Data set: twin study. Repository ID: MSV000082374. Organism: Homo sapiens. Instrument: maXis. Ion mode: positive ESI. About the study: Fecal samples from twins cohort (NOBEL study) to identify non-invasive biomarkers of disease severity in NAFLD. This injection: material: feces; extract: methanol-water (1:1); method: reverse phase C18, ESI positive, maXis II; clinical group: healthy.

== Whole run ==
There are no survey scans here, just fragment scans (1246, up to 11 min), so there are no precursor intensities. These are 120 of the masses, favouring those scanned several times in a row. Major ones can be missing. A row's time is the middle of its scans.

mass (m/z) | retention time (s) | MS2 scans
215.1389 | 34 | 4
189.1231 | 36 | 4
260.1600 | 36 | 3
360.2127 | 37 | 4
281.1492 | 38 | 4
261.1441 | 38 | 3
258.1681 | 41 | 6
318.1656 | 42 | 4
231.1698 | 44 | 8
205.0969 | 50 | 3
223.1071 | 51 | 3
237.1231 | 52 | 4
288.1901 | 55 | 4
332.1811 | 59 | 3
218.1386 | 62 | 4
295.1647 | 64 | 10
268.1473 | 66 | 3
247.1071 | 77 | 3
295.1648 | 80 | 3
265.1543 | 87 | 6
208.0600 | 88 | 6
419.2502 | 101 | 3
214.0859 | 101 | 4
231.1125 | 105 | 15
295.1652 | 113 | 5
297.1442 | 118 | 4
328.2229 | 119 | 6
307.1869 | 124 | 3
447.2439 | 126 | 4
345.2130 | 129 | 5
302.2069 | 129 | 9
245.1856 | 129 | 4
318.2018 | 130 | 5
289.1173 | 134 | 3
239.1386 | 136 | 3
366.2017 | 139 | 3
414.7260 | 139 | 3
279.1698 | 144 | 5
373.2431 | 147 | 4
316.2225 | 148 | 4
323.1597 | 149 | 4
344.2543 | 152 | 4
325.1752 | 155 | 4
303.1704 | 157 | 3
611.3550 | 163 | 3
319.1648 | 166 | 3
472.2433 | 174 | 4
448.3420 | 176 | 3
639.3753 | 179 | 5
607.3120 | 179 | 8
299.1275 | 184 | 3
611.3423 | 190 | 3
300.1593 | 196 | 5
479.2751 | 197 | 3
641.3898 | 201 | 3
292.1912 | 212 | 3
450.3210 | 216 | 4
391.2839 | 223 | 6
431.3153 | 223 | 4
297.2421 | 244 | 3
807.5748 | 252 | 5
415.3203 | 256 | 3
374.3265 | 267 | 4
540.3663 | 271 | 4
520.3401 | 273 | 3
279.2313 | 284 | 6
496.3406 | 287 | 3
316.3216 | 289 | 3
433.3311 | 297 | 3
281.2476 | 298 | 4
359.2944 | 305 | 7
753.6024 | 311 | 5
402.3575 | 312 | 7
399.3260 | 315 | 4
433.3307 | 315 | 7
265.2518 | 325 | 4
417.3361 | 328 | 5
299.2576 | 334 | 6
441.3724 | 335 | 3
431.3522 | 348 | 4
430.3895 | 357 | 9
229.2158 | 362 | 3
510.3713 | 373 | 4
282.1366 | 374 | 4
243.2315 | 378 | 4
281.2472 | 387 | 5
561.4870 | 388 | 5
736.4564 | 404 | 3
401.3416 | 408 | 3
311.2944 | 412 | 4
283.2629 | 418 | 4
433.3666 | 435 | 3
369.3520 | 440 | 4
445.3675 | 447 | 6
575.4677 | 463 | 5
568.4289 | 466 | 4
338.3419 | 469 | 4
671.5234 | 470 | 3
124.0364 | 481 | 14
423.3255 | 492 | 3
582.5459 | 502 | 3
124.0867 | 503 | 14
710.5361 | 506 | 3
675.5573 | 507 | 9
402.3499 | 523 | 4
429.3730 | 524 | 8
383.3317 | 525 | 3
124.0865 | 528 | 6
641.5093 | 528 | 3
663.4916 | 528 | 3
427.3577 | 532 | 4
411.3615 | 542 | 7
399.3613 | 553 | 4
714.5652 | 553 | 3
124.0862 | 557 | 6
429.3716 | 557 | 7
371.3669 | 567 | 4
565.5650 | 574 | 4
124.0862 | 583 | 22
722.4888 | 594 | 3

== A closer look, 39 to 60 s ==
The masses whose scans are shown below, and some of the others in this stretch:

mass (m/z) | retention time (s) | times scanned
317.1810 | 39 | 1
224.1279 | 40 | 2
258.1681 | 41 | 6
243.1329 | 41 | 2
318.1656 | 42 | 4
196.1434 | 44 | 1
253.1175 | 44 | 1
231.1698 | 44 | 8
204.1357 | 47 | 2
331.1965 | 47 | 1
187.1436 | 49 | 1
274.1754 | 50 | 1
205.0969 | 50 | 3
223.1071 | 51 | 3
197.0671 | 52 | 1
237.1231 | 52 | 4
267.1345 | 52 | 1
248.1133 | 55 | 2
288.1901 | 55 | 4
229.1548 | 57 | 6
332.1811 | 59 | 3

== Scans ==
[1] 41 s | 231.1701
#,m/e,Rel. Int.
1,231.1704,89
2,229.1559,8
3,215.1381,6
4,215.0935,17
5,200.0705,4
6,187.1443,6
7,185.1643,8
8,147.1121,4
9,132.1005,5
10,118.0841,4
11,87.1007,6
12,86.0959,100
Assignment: Likely formula C11H22N2O3 ([M+H]+, ion C11H23N2O3+). Estimated probability 0.94.
Assigned peaks: 86.0959 C5H12N+ | 132.1005 C6H14NO2+ (loss of C5H9NO) | 147.1121 C6H15N2O2+ (loss of C5H8O) | 185.1643 C10H21N2O+ (loss of CH2O2) | 187.1443 C9H19N2O2+ (loss of C2H4O) | 215.1381 C10H19N2O3+ (loss of CH4) | 231.1704 C11H23N2O3+ (precursor)
Possible structures for C11H22N2O3 [M+H]+ (probability): CCCCNCC(=O)NC(C(=O)O)C(C)C (6%) | Leucylvaline, CC(C)CC(N)C(=O)NC(C(=O)O)C(C)C (4%) | not listed (90%)

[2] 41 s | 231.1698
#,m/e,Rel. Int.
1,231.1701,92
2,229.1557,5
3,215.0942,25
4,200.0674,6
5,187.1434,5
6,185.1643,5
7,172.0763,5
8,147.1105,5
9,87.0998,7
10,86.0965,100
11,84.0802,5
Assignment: Likely formula C11H22N2O3 ([M+H]+, ion C11H23N2O3+). Estimated probability 0.82. Class: Carboxylic acids and derivatives. This scan alone may not settle the call.
Assigned peaks: 84.0802 C5H10N+ | 86.0965 C5H12N+ | 185.1643 C10H21N2O+ (loss of CH2O2) | 187.1434 C9H19N2O2+ (loss of C2H4O) | 231.1701 C11H23N2O3+ (precursor)

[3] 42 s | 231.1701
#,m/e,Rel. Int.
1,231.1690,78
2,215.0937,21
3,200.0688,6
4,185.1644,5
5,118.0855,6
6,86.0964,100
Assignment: Likely formula C11H22N2O3 ([M+H]+, ion C11H23N2O3+). Estimated probability 0.82. Class: Carboxylic acids and derivatives. This scan alone may not settle the call.
Assigned peaks: 86.0964 C5H12N+ | 118.0855 C5H12NO2+ | 185.1644 C10H21N2O+ (loss of CH2O2) | 231.1690 C11H23N2O3+ (precursor)

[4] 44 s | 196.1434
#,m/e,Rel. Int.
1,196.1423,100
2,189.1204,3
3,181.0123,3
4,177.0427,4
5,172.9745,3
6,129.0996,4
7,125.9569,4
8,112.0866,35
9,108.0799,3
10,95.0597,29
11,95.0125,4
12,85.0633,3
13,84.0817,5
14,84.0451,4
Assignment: Likely formula C10H17N3O ([M+H]+, ion C10H18N3O+). Estimated probability 0.86.
Assigned peaks: 84.0451 C4H6NO+ | 95.0597 C5H7N2+ | 108.0799 C7H10N+ (loss of C3H8N2O) | 112.0866 C5H10N3+ (loss of C5H8O) | 196.1423 C10H18N3O+ (precursor)
Possible structures for C10H17N3O [M+H]+ (probability): N-[2-(1H-imidazol-4-yl)ethyl]-3-methylbutanamide, CC(C)CC(=O)NCCc1c[nH]cn1 (14%) | histamine-C5:0, CCCCC(=O)NCCc1ncc[nH]1 (4%) | N-[2-(1H-imidazol-5-yl)ethyl]pentanamide, CCCCC(=O)NCCc1cnc[nH]1 (in silico) (3%) | not listed (79%)

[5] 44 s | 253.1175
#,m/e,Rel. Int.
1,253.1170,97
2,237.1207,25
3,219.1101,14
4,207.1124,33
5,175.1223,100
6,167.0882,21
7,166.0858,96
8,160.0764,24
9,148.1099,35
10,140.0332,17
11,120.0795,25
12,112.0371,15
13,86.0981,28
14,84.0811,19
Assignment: Tentative composition C12H17N2O4+. Estimated probability 0.57.
Assigned peaks: 84.0811 C5H10N+ | 120.0795 C8H10N+ | 140.0332 C6H6NO3+ | 160.0764 C10H10NO+ (loss of C2H7NO3) | 166.0858 C9H12NO2+ (loss of C3H5NO2) | 175.1223 C11H15N2+ (loss of CH2O4) | 207.1124 C11H15N2O2+ (loss of CH2O2) | 253.1170 C12H17N2O4+ (precursor)

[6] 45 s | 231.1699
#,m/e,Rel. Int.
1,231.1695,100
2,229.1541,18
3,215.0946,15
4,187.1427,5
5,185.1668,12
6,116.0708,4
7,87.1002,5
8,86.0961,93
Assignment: Likely formula C11H22N2O3 ([M+H]+, ion C11H23N2O3+). Estimated probability 0.90. Class: Carboxylic acids and derivatives. This scan alone may not settle the call.
Assigned peaks: 86.0961 C5H12N+ | 116.0708 C5H10NO2+ | 187.1427 C9H19N2O2+ (loss of C2H4O) | 231.1695 C11H23N2O3+ (precursor)
Possible structures for C11H22N2O3 [M+H]+ (probability): H-Ile-Val-OH, CCC(C)C(N)C(=O)NC(C(=O)O)C(C)C (18%) | Leucylvaline, CC(C)CC(N)C(=O)NC(C(=O)O)C(C)C (8%) | not listed (74%)

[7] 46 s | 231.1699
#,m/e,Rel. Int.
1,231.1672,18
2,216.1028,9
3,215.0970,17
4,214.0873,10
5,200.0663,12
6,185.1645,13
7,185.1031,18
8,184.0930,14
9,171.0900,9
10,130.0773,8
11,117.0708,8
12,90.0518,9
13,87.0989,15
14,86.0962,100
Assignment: Likely formula C11H22N2O3 ([M+H]+, ion C11H23N2O3+). Estimated probability 0.82. Class: Carboxylic acids and derivatives.
Assigned peaks: 86.0962 C5H12N+ | 185.1645 C10H21N2O+ (loss of CH2O2) | 231.1672 C11H23N2O3+ (precursor)

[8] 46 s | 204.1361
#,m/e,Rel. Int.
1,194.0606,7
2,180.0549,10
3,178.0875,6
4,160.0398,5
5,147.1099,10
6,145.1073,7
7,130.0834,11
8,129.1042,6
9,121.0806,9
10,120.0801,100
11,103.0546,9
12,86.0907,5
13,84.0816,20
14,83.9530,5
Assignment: By mass alone: 120.0801 C8H10N+, 84.0816 C5H10N+.

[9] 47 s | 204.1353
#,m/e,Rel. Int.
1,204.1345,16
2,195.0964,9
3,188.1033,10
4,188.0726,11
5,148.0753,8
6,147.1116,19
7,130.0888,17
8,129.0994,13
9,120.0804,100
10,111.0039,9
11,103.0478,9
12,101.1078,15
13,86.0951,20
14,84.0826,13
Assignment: By mass alone: 101.1078 C5H13N2+, 86.0951 C5H12N+.

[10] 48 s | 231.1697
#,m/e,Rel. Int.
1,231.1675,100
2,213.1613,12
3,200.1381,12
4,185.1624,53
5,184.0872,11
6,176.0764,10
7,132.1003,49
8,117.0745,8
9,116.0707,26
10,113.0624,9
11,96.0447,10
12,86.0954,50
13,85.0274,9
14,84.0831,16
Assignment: By mass alone: 116.0707 C5H10NO2+, 86.0954 C5H12N+.

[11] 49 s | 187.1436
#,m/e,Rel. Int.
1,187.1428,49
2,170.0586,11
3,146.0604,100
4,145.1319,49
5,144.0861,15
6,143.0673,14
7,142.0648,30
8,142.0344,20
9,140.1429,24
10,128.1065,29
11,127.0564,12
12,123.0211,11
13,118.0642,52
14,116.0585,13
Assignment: Likely formula C9H18N2O2 ([M+H]+, ion C9H19N2O2+). Some main peaks are unassigned, so the spectrum may be mixed.

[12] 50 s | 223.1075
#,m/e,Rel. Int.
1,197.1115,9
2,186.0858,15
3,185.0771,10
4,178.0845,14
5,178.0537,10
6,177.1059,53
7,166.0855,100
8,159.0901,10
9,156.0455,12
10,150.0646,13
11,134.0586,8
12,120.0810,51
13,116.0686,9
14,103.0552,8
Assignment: [M+H]+ of C11H14N2O3; a weak lead is Glycyl-phenylalanine, NCC(=O)NC(Cc1ccccc1)C(=O)O or something close to it. Estimated probability 0.55.
Assigned peaks: 120.0810 C8H10N+ | 134.0586 C8H8NO+ (loss of C3H7NO2) | 159.0901 C10H11N2+ (loss of CH2O2 + H2O) | 166.0855 C9H12NO2+ (loss of C2H3NO) | 178.0845 C10H12NO2+ (loss of CH3NO)
Possible structures for C11H14N2O3 [M+H]+ (probability): Glycyl-phenylalanine, NCC(=O)NC(Cc1ccccc1)C(=O)O (33%) | not listed (67%)

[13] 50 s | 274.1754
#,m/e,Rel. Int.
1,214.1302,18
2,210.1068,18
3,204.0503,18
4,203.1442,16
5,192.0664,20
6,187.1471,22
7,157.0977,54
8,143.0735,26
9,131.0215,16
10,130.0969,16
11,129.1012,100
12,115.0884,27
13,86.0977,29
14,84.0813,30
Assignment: By mass alone: 84.0813 C5H10N+. Tentative formulas, best first: C12H24N3O4+, score 0.09.

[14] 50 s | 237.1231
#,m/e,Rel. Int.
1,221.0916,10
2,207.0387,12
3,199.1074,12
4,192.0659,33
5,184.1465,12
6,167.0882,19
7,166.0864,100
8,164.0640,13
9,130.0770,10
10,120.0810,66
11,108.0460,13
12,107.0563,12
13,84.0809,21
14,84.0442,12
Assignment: Likely formula C12H16N2O3 ([M+H]+, ion C12H17N2O3+). Estimated probability 0.81.
Assigned peaks: 84.0442 C4H6NO+ | 84.0809 C5H10N+ | 120.0810 C8H10N+ | 166.0864 C9H12NO2+ (loss of C3H5NO) | 192.0659 C10H10NO3+ (loss of C2H7N) | 199.1074 C9H15N2O3+ (loss of C3H2) | 221.0916 C11H13N2O3+ (loss of CH4)
Possible structures for C12H16N2O3 [M+H]+ (probability): Ala-phe, CC(N)C(=O)NC(Cc1ccccc1)C(=O)O (23%) | beta-Ala-Phe, NCCC(=O)NC(Cc1ccccc1)C(=O)O (18%) | not listed (59%)

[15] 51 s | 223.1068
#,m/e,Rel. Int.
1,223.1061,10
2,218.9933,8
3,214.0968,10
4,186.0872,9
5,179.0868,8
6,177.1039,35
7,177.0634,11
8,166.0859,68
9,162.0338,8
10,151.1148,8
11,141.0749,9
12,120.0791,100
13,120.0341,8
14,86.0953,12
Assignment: Ion formula C11H15N2O3+; adduct and structure open.

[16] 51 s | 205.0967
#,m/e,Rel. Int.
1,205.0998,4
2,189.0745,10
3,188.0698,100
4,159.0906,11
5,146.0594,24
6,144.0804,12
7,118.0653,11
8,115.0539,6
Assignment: [M+H]+, C11H12N2O2, NC(Cc1c[nH]c2ccccc12)C(=O)O, Tryptophan [level 2] The isomer O=C(O)CNCc1c[nH]c2ccccc12 fits about as well.
Assigned peaks: 115.0539 C9H7+ (loss of C2H6N2O2) | 118.0653 C8H8N+ (loss of C3H5NO2) | 144.0804 C10H10N+ (loss of CH3NO2) | 146.0594 C9H8NO+ (loss of C2H5NO) | 159.0906 C10H11N2+ (loss of CH2O2) | 188.0698 C11H10NO2+ (loss of NH3)

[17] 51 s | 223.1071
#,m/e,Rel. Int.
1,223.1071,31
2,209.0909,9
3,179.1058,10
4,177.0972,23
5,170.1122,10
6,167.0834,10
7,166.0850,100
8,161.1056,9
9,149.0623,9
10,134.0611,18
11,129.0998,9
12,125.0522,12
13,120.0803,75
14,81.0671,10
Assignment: [M+H]+ of C11H14N2O3; a weak lead is Glycyl-phenylalanine, NCC(=O)NC(Cc1ccccc1)C(=O)O or something close to it. Estimated probability 0.56.
Assigned peaks: 120.0803 C8H10N+ | 166.0850 C9H12NO2+ (loss of C2H3NO) | 209.0909 C10H13N2O3+ (loss of CH2) | 223.1071 C11H15N2O3+ (precursor)

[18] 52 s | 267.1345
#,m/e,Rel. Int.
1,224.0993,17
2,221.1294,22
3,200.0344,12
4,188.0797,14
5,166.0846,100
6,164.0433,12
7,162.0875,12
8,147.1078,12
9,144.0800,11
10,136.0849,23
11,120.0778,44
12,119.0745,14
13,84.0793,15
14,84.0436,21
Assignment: Precursor loses CH2O2 to 221.1294. Tentative formulas, best first: C13H19N2O4+, score 0.86. The first would be C13H18N2O4 as [M+H]+. If C13H19N2O4+: peaks explained: 221.1294 C12H17N2O2+, 166.0846 C9H12NO2+, 144.0800 C10H10N+, 84.0793 C5H10N+, 84.0436 C4H6NO+.

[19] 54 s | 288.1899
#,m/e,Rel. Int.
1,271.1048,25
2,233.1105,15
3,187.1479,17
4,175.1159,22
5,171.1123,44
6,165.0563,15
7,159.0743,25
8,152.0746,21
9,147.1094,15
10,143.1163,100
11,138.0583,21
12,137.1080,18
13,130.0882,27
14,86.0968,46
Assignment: Tentative composition C13H26N3O4+. This scan alone may not settle the call. Some main peaks are unassigned, so the spectrum may be mixed.

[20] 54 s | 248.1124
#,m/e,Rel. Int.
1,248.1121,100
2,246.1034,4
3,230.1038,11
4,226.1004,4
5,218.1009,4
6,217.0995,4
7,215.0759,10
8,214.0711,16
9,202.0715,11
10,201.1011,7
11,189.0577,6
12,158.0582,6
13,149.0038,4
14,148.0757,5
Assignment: Precursor loses CH2O to 218.1009, C2H6O to 202.0715.

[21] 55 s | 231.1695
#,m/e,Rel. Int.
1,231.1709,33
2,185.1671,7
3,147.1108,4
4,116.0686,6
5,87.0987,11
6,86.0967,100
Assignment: Likely ValylIsoleucine, CCC(C)C(NC(=O)C(N)C(C)C)C(=O)O or a close isomer (C11H22N2O3, [M+H]+). This scan alone may not settle the call. Estimated probability 0.72.
Assigned peaks: 86.0967 C5H12N+ | 231.1709 C11H23N2O3+ (precursor)

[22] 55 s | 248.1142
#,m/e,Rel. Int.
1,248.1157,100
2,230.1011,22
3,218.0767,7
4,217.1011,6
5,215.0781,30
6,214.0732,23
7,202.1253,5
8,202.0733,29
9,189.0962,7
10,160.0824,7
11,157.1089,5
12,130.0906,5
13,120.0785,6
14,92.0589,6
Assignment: Precursor loses C2H6O to 202.0733.

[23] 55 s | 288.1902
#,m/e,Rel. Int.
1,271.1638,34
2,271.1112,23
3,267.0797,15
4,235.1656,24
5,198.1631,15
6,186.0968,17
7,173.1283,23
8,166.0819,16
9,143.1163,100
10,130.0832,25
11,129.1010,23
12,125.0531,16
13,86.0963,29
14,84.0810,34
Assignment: Tentative composition C13H26N3O4+. Estimated probability 0.77.
Assigned peaks: 84.0810 C5H10N+ | 86.0963 C5H12N+ | 129.1010 C6H13N2O+ | 143.1163 C7H15N2O+ | 166.0819 C4H12N3O4+ | 173.1283 C8H17N2O2+ | 235.1656 C10H23N2O4+ (loss of C3H3N) | 271.1638 C13H23N2O4+ (loss of NH3)
Possible structures for C13H25N3O4 [M+H]+ (probability): Gly-Ile-Val, CCC(C)C(NC(=O)CN)C(=O)NC(C(=O)O)C(C)C (14%) | Gly-Leu-Val, CC(C)CC(NC(=O)CN)C(=O)NC(C(=O)O)C(C)C (12%) | not listed (74%)

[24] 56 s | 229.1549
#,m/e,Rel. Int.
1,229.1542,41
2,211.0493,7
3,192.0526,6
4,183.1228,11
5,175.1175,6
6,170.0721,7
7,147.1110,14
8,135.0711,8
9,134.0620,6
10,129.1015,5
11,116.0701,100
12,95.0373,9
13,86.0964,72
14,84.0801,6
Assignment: Likely formula C11H20N2O3 ([M+H]+, ion C11H21N2O3+). Estimated probability 0.89.
Assigned peaks: 84.0801 C5H10N+ | 86.0964 C5H12N+ | 116.0701 C5H10NO2+ | 129.1015 C6H13N2O+ | 229.1542 C11H21N2O3+ (precursor)
Possible structures for C11H20N2O3 [M+H]+ (probability): H-Ile-Pro-OH, CCC(C)C(N)C(=O)N1CCCC1C(=O)O (15%) | Leucylproline, CC(C)CC(N)C(=O)N1CCCC1C(=O)O (8%) | not listed (77%)

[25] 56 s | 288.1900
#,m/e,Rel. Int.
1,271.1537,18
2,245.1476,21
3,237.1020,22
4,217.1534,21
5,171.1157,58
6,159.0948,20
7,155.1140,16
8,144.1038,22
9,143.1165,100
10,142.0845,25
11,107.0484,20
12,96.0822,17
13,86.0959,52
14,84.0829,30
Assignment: Tentative composition C13H26N3O4+. This scan alone may not settle the call. Some main peaks are unassigned, so the spectrum may be mixed.

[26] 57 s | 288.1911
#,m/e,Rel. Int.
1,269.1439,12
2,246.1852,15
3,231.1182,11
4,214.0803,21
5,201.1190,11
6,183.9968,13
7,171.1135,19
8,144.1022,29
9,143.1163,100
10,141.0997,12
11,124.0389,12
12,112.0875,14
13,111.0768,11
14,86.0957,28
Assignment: Tentative composition C13H26N3O4+. Estimated probability 0.53.
Assigned peaks: 86.0957 C5H12N+ | 112.0875 C5H10N3+ | 124.0389 C6H6NO2+ | 143.1163 C7H15N2O+ | 144.1022 C7H14NO2+ | 171.1135 C8H15N2O2+
Possible structures for C13H25N3O4 [M+H]+ (probability): Gly-Ile-Val, CCC(C)C(NC(=O)CN)C(=O)NC(C(=O)O)C(C)C (15%) | Gly-Leu-Val, CC(C)CC(NC(=O)CN)C(=O)NC(C(=O)O)C(C)C (6%) | not listed (79%)

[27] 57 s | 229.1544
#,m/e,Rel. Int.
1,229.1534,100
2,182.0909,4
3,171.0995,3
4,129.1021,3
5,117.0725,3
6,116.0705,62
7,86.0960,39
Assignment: Likely formula C11H20N2O3 ([M+H]+, ion C11H21N2O3+). Estimated probability 0.95. Class: Carboxylic acids and derivatives.
Assigned peaks: 86.0960 C5H12N+ | 116.0705 C5H10NO2+ | 129.1021 C6H13N2O+ | 229.1534 C11H21N2O3+ (precursor)
Possible structures for C11H20N2O3 [M+H]+ (probability): H-Ile-Pro-OH, CCC(C)C(N)C(=O)N1CCCC1C(=O)O (18%) | Leucylproline, CC(C)CC(N)C(=O)N1CCCC1C(=O)O (14%) | not listed (68%)

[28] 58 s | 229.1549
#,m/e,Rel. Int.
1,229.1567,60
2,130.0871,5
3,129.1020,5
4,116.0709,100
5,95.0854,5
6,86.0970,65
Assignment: By mass alone: 116.0709 C5H10NO2+, 86.0970 C5H12N+. Tentative formulas, best first: C11H21N2O3+, score 0.40.

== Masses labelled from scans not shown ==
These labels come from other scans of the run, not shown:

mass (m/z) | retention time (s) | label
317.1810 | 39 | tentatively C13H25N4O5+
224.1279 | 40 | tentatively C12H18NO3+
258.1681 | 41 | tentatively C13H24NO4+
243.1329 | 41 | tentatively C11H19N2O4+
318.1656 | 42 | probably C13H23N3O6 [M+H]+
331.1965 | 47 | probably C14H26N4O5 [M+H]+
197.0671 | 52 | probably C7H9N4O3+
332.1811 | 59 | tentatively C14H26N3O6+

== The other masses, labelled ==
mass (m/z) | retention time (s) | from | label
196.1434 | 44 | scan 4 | probably C10H17N3O [M+H]+
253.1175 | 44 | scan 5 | tentatively C12H17N2O4+
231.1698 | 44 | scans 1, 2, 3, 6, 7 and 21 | likely ValylIsoleucine or an isomer, C11H22N2O3 [M+H]+
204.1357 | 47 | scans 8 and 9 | unlabelled
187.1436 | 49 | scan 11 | probably C9H18N2O2 [M+H]+ (the spectrum may be mixed)
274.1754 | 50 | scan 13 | unlabelled
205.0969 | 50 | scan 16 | putatively Tryptophan or an isomer, C11H12N2O2 [M+H]+
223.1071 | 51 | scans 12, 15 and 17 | tentatively Glycyl-phenylalanine or an isomer, C11H14N2O3 [M+H]+
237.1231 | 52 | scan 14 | probably C12H16N2O3 [M+H]+
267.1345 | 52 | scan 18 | unlabelled
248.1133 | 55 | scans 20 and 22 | unlabelled
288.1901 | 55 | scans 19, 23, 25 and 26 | tentatively C13H26N3O4+ (the spectrum may be mixed)
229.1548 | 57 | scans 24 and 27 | probably C11H20N2O3 [M+H]+